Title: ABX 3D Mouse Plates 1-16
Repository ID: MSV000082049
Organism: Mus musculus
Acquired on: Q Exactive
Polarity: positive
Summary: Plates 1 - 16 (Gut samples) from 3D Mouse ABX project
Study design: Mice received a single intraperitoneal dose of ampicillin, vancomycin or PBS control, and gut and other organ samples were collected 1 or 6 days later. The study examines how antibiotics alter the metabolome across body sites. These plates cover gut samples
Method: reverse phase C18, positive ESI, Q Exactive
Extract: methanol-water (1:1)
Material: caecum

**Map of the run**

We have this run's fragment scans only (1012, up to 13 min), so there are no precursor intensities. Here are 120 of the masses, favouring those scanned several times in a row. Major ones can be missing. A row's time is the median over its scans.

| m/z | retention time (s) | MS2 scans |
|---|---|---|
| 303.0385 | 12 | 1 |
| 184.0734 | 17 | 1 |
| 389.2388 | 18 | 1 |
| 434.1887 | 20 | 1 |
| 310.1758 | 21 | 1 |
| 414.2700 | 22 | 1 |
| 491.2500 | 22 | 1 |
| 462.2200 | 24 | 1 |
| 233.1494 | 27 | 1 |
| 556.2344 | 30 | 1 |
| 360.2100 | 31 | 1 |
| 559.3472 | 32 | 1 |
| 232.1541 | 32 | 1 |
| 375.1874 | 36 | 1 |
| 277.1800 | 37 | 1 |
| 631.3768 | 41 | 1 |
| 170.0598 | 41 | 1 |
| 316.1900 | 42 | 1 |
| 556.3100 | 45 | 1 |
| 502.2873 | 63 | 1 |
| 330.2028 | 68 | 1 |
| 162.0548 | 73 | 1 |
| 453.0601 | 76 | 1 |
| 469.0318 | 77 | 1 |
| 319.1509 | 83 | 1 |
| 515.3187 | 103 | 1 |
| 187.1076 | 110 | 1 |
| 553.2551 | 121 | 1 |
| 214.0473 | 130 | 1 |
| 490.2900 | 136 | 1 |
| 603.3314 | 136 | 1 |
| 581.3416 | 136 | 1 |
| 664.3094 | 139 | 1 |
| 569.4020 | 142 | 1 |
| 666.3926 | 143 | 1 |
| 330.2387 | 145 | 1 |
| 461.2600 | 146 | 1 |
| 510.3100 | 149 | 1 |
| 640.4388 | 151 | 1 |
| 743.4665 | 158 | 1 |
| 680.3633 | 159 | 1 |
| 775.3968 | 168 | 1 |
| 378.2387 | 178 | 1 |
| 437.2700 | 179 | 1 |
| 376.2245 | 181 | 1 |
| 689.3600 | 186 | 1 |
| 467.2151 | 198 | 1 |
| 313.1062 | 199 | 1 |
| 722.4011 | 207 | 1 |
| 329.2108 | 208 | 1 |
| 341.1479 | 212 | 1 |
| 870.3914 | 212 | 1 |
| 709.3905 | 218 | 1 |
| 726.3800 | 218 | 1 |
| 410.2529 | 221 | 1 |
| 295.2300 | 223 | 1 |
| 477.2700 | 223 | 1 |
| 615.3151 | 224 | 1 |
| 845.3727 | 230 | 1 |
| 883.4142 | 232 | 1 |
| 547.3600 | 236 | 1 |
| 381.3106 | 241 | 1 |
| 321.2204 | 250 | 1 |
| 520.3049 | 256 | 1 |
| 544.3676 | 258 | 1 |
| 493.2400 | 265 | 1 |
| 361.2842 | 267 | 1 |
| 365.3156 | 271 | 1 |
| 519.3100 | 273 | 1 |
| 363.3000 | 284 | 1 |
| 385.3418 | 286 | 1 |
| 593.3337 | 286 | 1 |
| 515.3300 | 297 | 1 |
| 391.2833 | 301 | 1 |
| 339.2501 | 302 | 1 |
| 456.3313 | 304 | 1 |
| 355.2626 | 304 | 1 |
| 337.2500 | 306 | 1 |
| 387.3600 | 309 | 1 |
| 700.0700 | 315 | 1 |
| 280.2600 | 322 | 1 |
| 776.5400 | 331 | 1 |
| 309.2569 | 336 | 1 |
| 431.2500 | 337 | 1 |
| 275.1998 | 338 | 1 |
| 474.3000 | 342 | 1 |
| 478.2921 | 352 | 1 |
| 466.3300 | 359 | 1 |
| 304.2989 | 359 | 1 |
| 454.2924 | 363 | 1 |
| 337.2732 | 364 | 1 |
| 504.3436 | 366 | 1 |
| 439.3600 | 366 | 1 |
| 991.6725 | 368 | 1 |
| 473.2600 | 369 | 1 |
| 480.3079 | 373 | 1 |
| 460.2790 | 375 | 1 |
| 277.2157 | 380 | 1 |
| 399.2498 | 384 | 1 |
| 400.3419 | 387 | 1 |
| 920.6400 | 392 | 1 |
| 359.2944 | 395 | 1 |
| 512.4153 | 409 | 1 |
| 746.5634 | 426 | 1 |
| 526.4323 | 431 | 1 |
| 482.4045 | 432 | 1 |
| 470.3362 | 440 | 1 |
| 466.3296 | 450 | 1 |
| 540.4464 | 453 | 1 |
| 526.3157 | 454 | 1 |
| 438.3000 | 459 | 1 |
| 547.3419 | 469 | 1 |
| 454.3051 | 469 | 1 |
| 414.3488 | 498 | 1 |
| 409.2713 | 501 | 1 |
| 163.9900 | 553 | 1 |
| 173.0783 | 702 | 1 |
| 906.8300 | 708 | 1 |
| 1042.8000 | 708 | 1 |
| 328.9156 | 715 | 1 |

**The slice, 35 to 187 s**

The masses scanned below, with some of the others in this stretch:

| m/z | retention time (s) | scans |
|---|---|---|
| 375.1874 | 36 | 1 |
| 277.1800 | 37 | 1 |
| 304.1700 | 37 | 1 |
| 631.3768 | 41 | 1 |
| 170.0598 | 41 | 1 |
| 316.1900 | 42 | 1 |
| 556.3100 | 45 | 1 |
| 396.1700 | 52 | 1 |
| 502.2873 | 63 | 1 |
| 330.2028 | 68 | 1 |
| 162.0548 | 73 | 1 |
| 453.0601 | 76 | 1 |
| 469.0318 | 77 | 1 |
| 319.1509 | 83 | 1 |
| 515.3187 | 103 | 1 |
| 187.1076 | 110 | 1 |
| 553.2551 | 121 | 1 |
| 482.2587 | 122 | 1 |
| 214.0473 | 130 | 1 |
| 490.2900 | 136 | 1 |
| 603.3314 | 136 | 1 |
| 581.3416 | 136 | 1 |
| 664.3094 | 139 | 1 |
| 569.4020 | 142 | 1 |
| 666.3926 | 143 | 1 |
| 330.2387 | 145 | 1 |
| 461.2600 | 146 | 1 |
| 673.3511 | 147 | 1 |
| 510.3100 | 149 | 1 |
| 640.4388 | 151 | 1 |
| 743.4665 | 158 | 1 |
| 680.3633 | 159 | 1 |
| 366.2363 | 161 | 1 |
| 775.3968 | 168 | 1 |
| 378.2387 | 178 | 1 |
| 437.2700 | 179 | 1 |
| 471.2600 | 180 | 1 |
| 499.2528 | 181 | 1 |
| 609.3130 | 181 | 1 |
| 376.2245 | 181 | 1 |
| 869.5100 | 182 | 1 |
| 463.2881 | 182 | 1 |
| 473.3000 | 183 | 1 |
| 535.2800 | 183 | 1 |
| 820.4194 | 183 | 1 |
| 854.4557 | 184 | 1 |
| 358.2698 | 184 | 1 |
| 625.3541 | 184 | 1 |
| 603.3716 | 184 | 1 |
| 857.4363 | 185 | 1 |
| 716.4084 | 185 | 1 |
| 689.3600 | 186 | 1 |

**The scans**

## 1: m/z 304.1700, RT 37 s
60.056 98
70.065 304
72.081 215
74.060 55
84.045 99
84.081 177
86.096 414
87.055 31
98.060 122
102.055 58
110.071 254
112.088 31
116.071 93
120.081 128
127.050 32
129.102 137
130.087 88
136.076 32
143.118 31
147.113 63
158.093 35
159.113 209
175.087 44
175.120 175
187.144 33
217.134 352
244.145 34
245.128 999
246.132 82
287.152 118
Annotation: Fragments with one fitting formula: 159.113 C7H15N2O2+, 130.087 C6H12NO2+, 120.081 C8H10N+, 116.071 C5H10NO2+, 110.071 C5H8N3+, 102.055 C4H8NO2+, 98.060 C5H8NO+, 86.096 C5H12N+, 84.081 C5H10N+, 84.045 C4H6NO+, 74.060 C3H8NO+, 72.081 C4H10N+, 70.065 C4H8N+. Commonly read as 110.071 (histidine immonium), 86.096 (leucine or isoleucine immonium), 84.081 (lysine or pipecolate immonium), though other structures fit.

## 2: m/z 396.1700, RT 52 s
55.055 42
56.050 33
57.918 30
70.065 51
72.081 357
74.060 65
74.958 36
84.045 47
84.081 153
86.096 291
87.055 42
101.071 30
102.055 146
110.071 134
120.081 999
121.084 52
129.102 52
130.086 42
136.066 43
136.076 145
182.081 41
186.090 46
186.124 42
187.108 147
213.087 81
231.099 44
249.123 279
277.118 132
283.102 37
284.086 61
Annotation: Fragments with one fitting formula: 136.076 C8H10NO+, 120.081 C8H10N+, 110.071 C5H8N3+, 102.055 C4H8NO2+, 86.096 C5H12N+, 84.081 C5H10N+, 74.060 C3H8NO+, 72.081 C4H10N+, 70.065 C4H8N+. Commonly read as 120.081 (phenylalanine immonium), 86.096 (leucine or isoleucine immonium), 84.081 (lysine or pipecolate immonium), though other structures fit. Tentative formulas, best first: C17H26N5O4S+, score 0.11.

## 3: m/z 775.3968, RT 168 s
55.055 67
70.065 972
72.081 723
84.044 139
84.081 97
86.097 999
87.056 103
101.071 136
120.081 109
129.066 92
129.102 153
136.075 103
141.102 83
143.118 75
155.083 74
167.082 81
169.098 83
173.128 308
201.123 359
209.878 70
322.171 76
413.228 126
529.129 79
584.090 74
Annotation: Fragments with one fitting formula: 173.128 C8H17N2O2+, 169.098 C8H13N2O2+, 143.118 C7H15N2O+, 141.102 C7H13N2O+, 129.066 C5H9N2O2+, 120.081 C8H10N+, 101.071 C4H9N2O+, 87.056 C3H7N2O+, 86.097 C5H12N+, 84.081 C5H10N+, 84.044 C4H6NO+, 72.081 C4H10N+, 70.065 C4H8N+, 55.055 C4H7+. Commonly read as 86.097 (leucine or isoleucine immonium), 70.065 (proline immonium), though other structures fit.

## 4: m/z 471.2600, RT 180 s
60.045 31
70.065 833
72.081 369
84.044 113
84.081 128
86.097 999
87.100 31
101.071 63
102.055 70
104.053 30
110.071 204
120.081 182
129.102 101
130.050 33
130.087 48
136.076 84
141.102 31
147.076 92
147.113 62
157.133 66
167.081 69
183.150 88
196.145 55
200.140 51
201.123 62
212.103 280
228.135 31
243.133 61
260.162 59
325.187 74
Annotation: Fragments with one fitting formula: 167.081 C8H11N2O2+, 157.133 C8H17N2O+, 147.113 C6H15N2O2+, 147.076 C5H11N2O3+, 136.076 C8H10NO+, 120.081 C8H10N+, 110.071 C5H8N3+, 102.055 C4H8NO2+, 101.071 C4H9N2O+, 86.097 C5H12N+, 84.081 C5H10N+, 84.044 C4H6NO+, 72.081 C4H10N+, 70.065 C4H8N+. Commonly read as 120.081 (phenylalanine immonium), 110.071 (histidine immonium), 86.097 (leucine or isoleucine immonium), though other structures fit. Tentative formulas, best first: C25H35N4O5+, score 0.19.

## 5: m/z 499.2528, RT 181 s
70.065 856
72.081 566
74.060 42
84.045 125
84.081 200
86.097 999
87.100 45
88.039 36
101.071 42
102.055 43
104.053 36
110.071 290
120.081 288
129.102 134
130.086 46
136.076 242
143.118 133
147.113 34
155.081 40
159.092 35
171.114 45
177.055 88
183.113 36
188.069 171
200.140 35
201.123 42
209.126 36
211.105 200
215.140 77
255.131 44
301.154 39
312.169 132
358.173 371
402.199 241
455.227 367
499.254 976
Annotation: Likely formula C24H36N4O6 ([M+Na]+, ion C24H36N4NaO6+). This scan alone may not settle the call.
Chance of each structure for C24H36N4O6 [M+Na]+:
- CCC(C)C(N)C(=O)NC(C(=O)NC(Cc1ccccc1)C(=O)N1CCCC1C(=O)O)C(C)O (in silico): 0.08
- CCC(C)C(NC(=O)C(N)C(C)O)C(=O)NC(Cc1ccccc1)C(=O)N1CCCC1C(=O)O (in silico): 0.03
- other: 0.89
Peaks:
- 70.065 C4H8N+
- 72.081 C4H10N+
- 74.060 C3H8NO+
- 84.045 C4H6NO+
- 84.081 C5H10N+
- 86.097 C5H12N+
- 101.071 C4H9N2O+
- 102.055 C4H8NO2+
- 110.071 C5H8N3+
- 120.081 C8H10N+
- 130.086 C6H12NO2+
- 136.076 C8H10NO+
- 143.118 C7H15N2O+
- 155.081 C7H11N2O2+
- 177.055 C10H9O3+
- 188.069 C9H11NNaO2+
- 201.123 C9H17N2O3+
- 211.105 C8H16N2NaO3+
- 255.131 C10H20N2NaO4+
- 312.169 C16H23N3NaO2+
- 358.173 C17H25N3NaO4+
- 402.199 C19H29N3NaO5+ loss of C5H7NO
- 499.254 C24H36N4NaO6+ (precursor)

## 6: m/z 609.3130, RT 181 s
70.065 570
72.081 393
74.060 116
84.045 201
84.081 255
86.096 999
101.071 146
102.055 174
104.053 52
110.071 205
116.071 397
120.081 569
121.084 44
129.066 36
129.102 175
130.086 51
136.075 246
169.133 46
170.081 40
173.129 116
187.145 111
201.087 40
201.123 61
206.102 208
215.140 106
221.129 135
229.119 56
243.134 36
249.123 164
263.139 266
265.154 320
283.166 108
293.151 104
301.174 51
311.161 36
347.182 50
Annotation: Likely formula C29H44N4O10 ([M+H]+, ion C29H45N4O10+). This scan alone may not settle the call.
Peaks:
- 70.065 C4H8N+
- 72.081 C4H10N+
- 74.060 C3H8NO+
- 84.045 C4H6NO+
- 84.081 C5H10N+
- 86.096 C5H12N+
- 101.071 C4H9N2O+
- 102.055 C4H8NO2+
- 110.071 C5H8N3+
- 116.071 C5H10NO2+
- 120.081 C8H10N+
- 130.086 C6H12NO2+
- 136.075 C8H10NO+
- 169.133 C9H17N2O+
- 173.129 C8H17N2O2+
- 187.145 C9H19N2O2+
- 201.087 C8H13N2O4+
- 201.123 C9H17N2O3+
- 206.102 C8H16NO5+
- 215.140 C10H19N2O3+
- 221.129 C12H17N2O2+
- 229.119 C10H17N2O4+
- 249.123 C13H17N2O3+
- 263.139 C14H19N2O3+
- 265.154 C14H21N2O3+
- 283.166 C14H23N2O4+
- 293.151 C15H21N2O4+
- 347.182 C15H27N2O7+

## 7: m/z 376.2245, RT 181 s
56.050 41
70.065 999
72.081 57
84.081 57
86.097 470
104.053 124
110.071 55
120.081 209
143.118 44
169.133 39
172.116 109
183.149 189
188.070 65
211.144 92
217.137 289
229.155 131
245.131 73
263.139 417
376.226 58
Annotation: Likely formula C20H29N3O4 ([M+H]+, ion C20H30N3O4+).
Peaks:
- 56.050 C3H6N+
- 70.065 C4H8N+
- 72.081 C4H10N+
- 84.081 C5H10N+
- 86.097 C5H12N+
- 110.071 C5H8N3+
- 120.081 C8H10N+
- 143.118 C7H15N2O+
- 183.149 C10H19N2O+
- 188.070 C11H10NO2+
- 211.144 C11H19N2O2+
- 229.155 C11H21N2O3+
- 263.139 C14H19N2O3+
- 376.226 C20H30N3O4+ (precursor)

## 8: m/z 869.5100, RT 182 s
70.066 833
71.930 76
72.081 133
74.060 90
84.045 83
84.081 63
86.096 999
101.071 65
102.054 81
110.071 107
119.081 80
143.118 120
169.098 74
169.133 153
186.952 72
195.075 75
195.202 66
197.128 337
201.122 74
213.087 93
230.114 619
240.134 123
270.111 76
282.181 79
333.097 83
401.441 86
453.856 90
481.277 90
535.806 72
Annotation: Best ion formula, uncertain: C44H69N8O10+. This ion alone may not settle the call.
Peaks:
- 70.066 C4H8N+
- 72.081 C4H10N+
- 74.060 C3H8NO+
- 84.045 C4H6NO+
- 84.081 C5H10N+
- 86.096 C5H12N+
- 101.071 C4H9N2O+
- 102.054 C4H8NO2+
- 110.071 C5H8N3+
- 119.081 C4H11N2O2+
- 143.118 C7H15N2O+
- 169.098 C8H13N2O2+
- 169.133 C9H17N2O+
- 197.128 C10H17N2O2+
- 230.114 C9H16N3O4+
- 240.134 C11H18N3O3+
- 282.181 C14H24N3O3+

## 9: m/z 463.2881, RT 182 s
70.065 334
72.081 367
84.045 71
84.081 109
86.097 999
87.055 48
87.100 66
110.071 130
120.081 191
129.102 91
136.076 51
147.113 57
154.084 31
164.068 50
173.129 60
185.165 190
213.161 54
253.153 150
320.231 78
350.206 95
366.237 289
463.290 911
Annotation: Likely formula C22H40N4O5 ([M+Na]+, ion C22H40N4NaO5+).
Peaks:
- 70.065 C4H8N+
- 72.081 C4H10N+
- 84.045 C4H6NO+
- 84.081 C5H10N+
- 86.097 C5H12N+
- 87.055 C3H7N2O+
- 110.071 C5H8N3+
- 120.081 C8H10N+
- 136.076 C8H10NO+
- 147.113 C6H15N2O2+
- 164.068 C7H11NNaO2+
- 173.129 C8H17N2O2+
- 185.165 C10H21N2O+
- 253.153 C11H22N2NaO3+
- 320.231 C16H31N3NaO2+
- 366.237 C17H33N3NaO4+ loss of C5H7NO
- 463.290 C22H40N4NaO5+ (precursor)

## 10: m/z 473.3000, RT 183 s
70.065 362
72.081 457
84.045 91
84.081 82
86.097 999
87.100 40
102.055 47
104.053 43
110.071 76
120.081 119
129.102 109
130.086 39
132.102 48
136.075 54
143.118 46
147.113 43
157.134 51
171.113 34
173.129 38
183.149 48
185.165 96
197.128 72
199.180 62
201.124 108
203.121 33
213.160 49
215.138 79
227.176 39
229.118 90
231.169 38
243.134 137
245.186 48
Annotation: Tentative formulas, best first: C27H41N2O5+, score 0.69. Under C27H41N2O5+: assigned product ions: 245.186 C12H25N2O3+, 243.134 C11H19N2O4+, 229.118 C10H17N2O4+, 215.138 C10H19N2O3+, 213.160 C11H21N2O2+, 201.124 C9H17N2O3+, 199.180 C11H23N2O+, 197.128 C10H17N2O2+, 185.165 C10H21N2O+, 183.149 C10H19N2O+, 157.134 C8H17N2O+, 147.113 C6H15N2O2+, 143.118 C7H15N2O+, 136.075 C8H10NO+, 132.102 C6H14NO2+, 120.081 C8H10N+, 102.055 C4H8NO2+, 86.097 C5H12N+, 84.081 C5H10N+, 84.045 C4H6NO+, 72.081 C4H10N+, 70.065 C4H8N+.

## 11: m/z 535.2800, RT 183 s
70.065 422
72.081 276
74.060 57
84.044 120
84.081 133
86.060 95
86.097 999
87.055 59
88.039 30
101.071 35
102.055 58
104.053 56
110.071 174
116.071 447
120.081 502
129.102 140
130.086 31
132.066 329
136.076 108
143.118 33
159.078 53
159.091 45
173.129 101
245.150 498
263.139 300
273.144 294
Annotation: Fragments with one fitting formula: 136.076 C8H10NO+, 132.066 C5H10NO3+, 120.081 C8H10N+, 116.071 C5H10NO2+, 110.071 C5H8N3+, 102.055 C4H8NO2+, 87.055 C3H7N2O+, 86.097 C5H12N+, 86.060 C4H8NO+, 84.081 C5H10N+, 84.044 C4H6NO+, 74.060 C3H8NO+, 72.081 C4H10N+, 70.065 C4H8N+. Commonly read as 120.081 (phenylalanine immonium), 110.071 (histidine immonium), 86.097 (leucine or isoleucine immonium), though other structures fit. Tentative formulas, best first: C31H39N2O6+, score 0.46.

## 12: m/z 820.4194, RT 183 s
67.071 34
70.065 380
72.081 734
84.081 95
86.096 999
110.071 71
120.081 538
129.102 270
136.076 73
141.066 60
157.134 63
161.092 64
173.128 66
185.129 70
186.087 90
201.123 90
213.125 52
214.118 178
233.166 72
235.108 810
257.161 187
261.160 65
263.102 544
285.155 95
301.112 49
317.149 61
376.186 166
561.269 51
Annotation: Fragments with one fitting formula: 161.092 C6H13N2O3+, 157.134 C8H17N2O+, 141.066 C6H9N2O2+, 136.076 C8H10NO+, 120.081 C8H10N+, 110.071 C5H8N3+, 86.096 C5H12N+, 84.081 C5H10N+, 72.081 C4H10N+, 70.065 C4H8N+. Commonly read as 120.081 (phenylalanine immonium), 86.096 (leucine or isoleucine immonium), 70.065 (proline immonium), though other structures fit.

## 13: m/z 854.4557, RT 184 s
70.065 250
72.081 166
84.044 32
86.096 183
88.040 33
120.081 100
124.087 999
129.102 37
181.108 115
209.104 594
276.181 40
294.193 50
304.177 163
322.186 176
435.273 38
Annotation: Fragments with one fitting formula: 124.087 C6H10N3+, 120.081 C8H10N+, 86.096 C5H12N+, 72.081 C4H10N+, 70.065 C4H8N+. Commonly read as 86.096 (leucine or isoleucine immonium), 70.065 (proline immonium), though other structures fit.

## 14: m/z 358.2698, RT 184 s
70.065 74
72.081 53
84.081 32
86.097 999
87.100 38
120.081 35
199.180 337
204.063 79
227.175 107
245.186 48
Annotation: Likely formula C18H35N3O4 ([M+H]+, ion C18H36N3O4+).
Chance of each structure for C18H35N3O4 [M+H]+:
- Leu-leu-leu, CC(C)CC(N)C(=O)NC(CC(C)C)C(=O)NC(CC(C)C)C(=O)O: 0.15
- Ile-Ile-Ile, CCC(C)C(N)C(=O)NC(C(=O)NC(C(=O)O)C(C)CC)C(C)CC: 0.04
- other: 0.81
Peaks:
- 70.065 C4H8N+
- 72.081 C4H10N+
- 86.097 C5H12N+
- 199.180 C11H23N2O+
- 227.175 C12H23N2O2+
- 245.186 C12H25N2O3+

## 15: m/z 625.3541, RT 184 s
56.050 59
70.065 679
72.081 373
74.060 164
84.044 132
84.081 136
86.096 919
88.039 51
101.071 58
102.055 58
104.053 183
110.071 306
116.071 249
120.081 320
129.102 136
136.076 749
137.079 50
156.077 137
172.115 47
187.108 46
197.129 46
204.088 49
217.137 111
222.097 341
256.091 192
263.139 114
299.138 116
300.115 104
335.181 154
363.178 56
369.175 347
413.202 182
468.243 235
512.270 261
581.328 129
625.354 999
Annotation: Fragments with one fitting formula: 156.077 C6H10N3O2+, 136.076 C8H10NO+, 120.081 C8H10N+, 116.071 C5H10NO2+, 110.071 C5H8N3+, 102.055 C4H8NO2+, 101.071 C4H9N2O+, 88.039 C3H6NO2+, 86.096 C5H12N+, 84.081 C5H10N+, 84.044 C4H6NO+, 74.060 C3H8NO+, 72.081 C4H10N+, 70.065 C4H8N+, 56.050 C3H6N+. Commonly read as 136.076 (tyrosine immonium), 120.081 (phenylalanine immonium), 110.071 (histidine immonium), though other structures fit. Tentative formulas, best first: C29H49N6O9+, score 0.09.

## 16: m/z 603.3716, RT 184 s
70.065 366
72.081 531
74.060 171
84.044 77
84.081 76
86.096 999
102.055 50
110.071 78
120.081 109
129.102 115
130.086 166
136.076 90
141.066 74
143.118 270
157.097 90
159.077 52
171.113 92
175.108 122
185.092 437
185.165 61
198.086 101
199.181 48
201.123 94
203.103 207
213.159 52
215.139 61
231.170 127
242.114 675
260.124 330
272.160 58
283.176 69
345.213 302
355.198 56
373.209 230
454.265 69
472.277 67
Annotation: Best ion formula, uncertain: C27H51N6O9+.
Peaks:
- 70.065 C4H8N+
- 72.081 C4H10N+
- 74.060 C3H8NO+
- 84.044 C4H6NO+
- 84.081 C5H10N+
- 86.096 C5H12N+
- 102.055 C4H8NO2+
- 110.071 C5H8N3+
- 120.081 C8H10N+
- 130.086 C6H12NO2+
- 136.076 C8H10NO+
- 141.066 C6H9N2O2+
- 143.118 C7H15N2O+
- 157.097 C7H13N2O2+
- 159.077 C6H11N2O3+
- 171.113 C8H15N2O2+
- 175.108 C7H15N2O3+
- 185.092 C8H13N2O3+
- 185.165 C10H21N2O+
- 198.086 C8H12N3O3+
- 199.181 C11H23N2O+
- 201.123 C9H17N2O3+
- 203.103 C8H15N2O4+
- 213.159 C11H21N2O2+
- 215.139 C10H19N2O3+
- 231.170 C11H23N2O3+
- 242.114 C10H16N3O4+
- 260.124 C10H18N3O5+
- 272.160 C12H22N3O4+
- 283.176 C13H23N4O3+
- 345.213 C15H29N4O5+
- 355.198 C16H27N4O5+
- 454.265 C21H36N5O6+
- 472.277 C21H38N5O7+

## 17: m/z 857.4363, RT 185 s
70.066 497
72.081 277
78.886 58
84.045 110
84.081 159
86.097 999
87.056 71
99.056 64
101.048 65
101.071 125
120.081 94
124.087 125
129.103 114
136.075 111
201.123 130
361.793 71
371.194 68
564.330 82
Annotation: Fragments with one fitting formula: 124.087 C6H10N3+, 120.081 C8H10N+, 101.071 C4H9N2O+, 99.056 C4H7N2O+, 87.056 C3H7N2O+, 86.097 C5H12N+, 84.081 C5H10N+, 84.045 C4H6NO+, 72.081 C4H10N+, 70.066 C4H8N+. Commonly read as 86.097 (leucine or isoleucine immonium), 84.081 (lysine or pipecolate immonium), 70.066 (proline immonium), though other structures fit.

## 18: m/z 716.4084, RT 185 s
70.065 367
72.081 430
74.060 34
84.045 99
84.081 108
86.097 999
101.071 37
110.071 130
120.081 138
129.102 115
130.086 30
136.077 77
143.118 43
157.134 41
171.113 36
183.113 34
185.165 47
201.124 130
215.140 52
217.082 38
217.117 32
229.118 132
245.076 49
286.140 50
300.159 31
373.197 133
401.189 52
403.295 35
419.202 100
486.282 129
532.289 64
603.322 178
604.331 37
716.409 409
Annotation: Likely formula C32H55N9O8 ([M+Na]+, ion C32H55N9NaO8+). This ion alone may not settle the call.
Peaks:
- 70.065 C4H8N+
- 72.081 C4H10N+
- 84.045 C4H6NO+
- 84.081 C5H10N+
- 86.097 C5H12N+
- 110.071 C5H8N3+
- 120.081 C8H10N+
- 136.077 C8H10NO+
- 143.118 C7H15N2O+
- 157.134 C8H17N2O+
- 185.165 C10H21N2O+
- 201.124 C9H17N2O3+
- 215.140 C13H20NaO+
- 229.118 C10H17N2O4+
- 603.322 C26H44N8NaO7+
- 716.409 C32H55N9NaO8+ (precursor)

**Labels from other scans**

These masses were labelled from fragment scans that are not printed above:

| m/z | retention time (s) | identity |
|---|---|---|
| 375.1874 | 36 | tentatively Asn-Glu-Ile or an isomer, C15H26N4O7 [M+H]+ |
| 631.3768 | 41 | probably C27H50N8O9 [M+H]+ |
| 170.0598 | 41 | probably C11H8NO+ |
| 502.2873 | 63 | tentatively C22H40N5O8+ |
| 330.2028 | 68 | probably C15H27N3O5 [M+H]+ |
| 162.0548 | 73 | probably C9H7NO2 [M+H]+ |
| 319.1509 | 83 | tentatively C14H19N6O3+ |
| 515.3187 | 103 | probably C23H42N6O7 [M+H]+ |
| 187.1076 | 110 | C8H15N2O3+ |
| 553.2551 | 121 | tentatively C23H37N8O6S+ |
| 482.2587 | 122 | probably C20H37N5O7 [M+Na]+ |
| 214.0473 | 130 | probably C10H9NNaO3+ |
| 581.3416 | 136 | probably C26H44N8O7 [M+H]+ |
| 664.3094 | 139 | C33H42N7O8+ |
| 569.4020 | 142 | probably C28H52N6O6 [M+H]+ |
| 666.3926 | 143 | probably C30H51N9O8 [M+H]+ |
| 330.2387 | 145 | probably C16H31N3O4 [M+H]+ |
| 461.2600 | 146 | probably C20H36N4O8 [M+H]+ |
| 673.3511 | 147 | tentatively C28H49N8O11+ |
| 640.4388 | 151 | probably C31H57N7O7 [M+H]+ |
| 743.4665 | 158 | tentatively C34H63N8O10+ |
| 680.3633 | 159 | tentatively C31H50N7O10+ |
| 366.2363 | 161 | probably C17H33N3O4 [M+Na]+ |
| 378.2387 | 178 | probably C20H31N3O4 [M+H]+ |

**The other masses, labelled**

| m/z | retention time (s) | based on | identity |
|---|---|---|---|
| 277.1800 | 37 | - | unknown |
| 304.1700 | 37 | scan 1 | unknown |
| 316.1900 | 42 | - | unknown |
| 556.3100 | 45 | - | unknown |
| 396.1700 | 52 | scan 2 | unknown |
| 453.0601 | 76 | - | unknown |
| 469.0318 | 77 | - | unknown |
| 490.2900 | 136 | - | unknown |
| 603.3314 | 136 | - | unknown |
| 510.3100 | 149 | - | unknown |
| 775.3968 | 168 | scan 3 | unknown |
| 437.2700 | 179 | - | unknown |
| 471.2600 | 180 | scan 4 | unknown |
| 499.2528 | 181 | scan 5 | probably C24H36N4O6 [M+Na]+ |
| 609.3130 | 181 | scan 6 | probably C29H44N4O10 [M+H]+ |
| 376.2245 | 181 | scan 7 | probably C20H29N3O4 [M+H]+ |
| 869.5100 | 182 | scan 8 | tentatively C44H69N8O10+ |
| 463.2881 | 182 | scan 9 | probably C22H40N4O5 [M+Na]+ |
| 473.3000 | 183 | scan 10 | unknown |
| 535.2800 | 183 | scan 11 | unknown |
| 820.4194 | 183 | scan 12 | unknown |
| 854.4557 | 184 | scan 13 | unknown |
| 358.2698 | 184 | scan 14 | probably C18H35N3O4 [M+H]+ |
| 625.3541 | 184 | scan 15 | unknown |
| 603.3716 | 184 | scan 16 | tentatively C27H51N6O9+ |
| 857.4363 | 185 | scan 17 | unknown |
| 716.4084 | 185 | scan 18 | probably C32H55N9O8 [M+Na]+ |
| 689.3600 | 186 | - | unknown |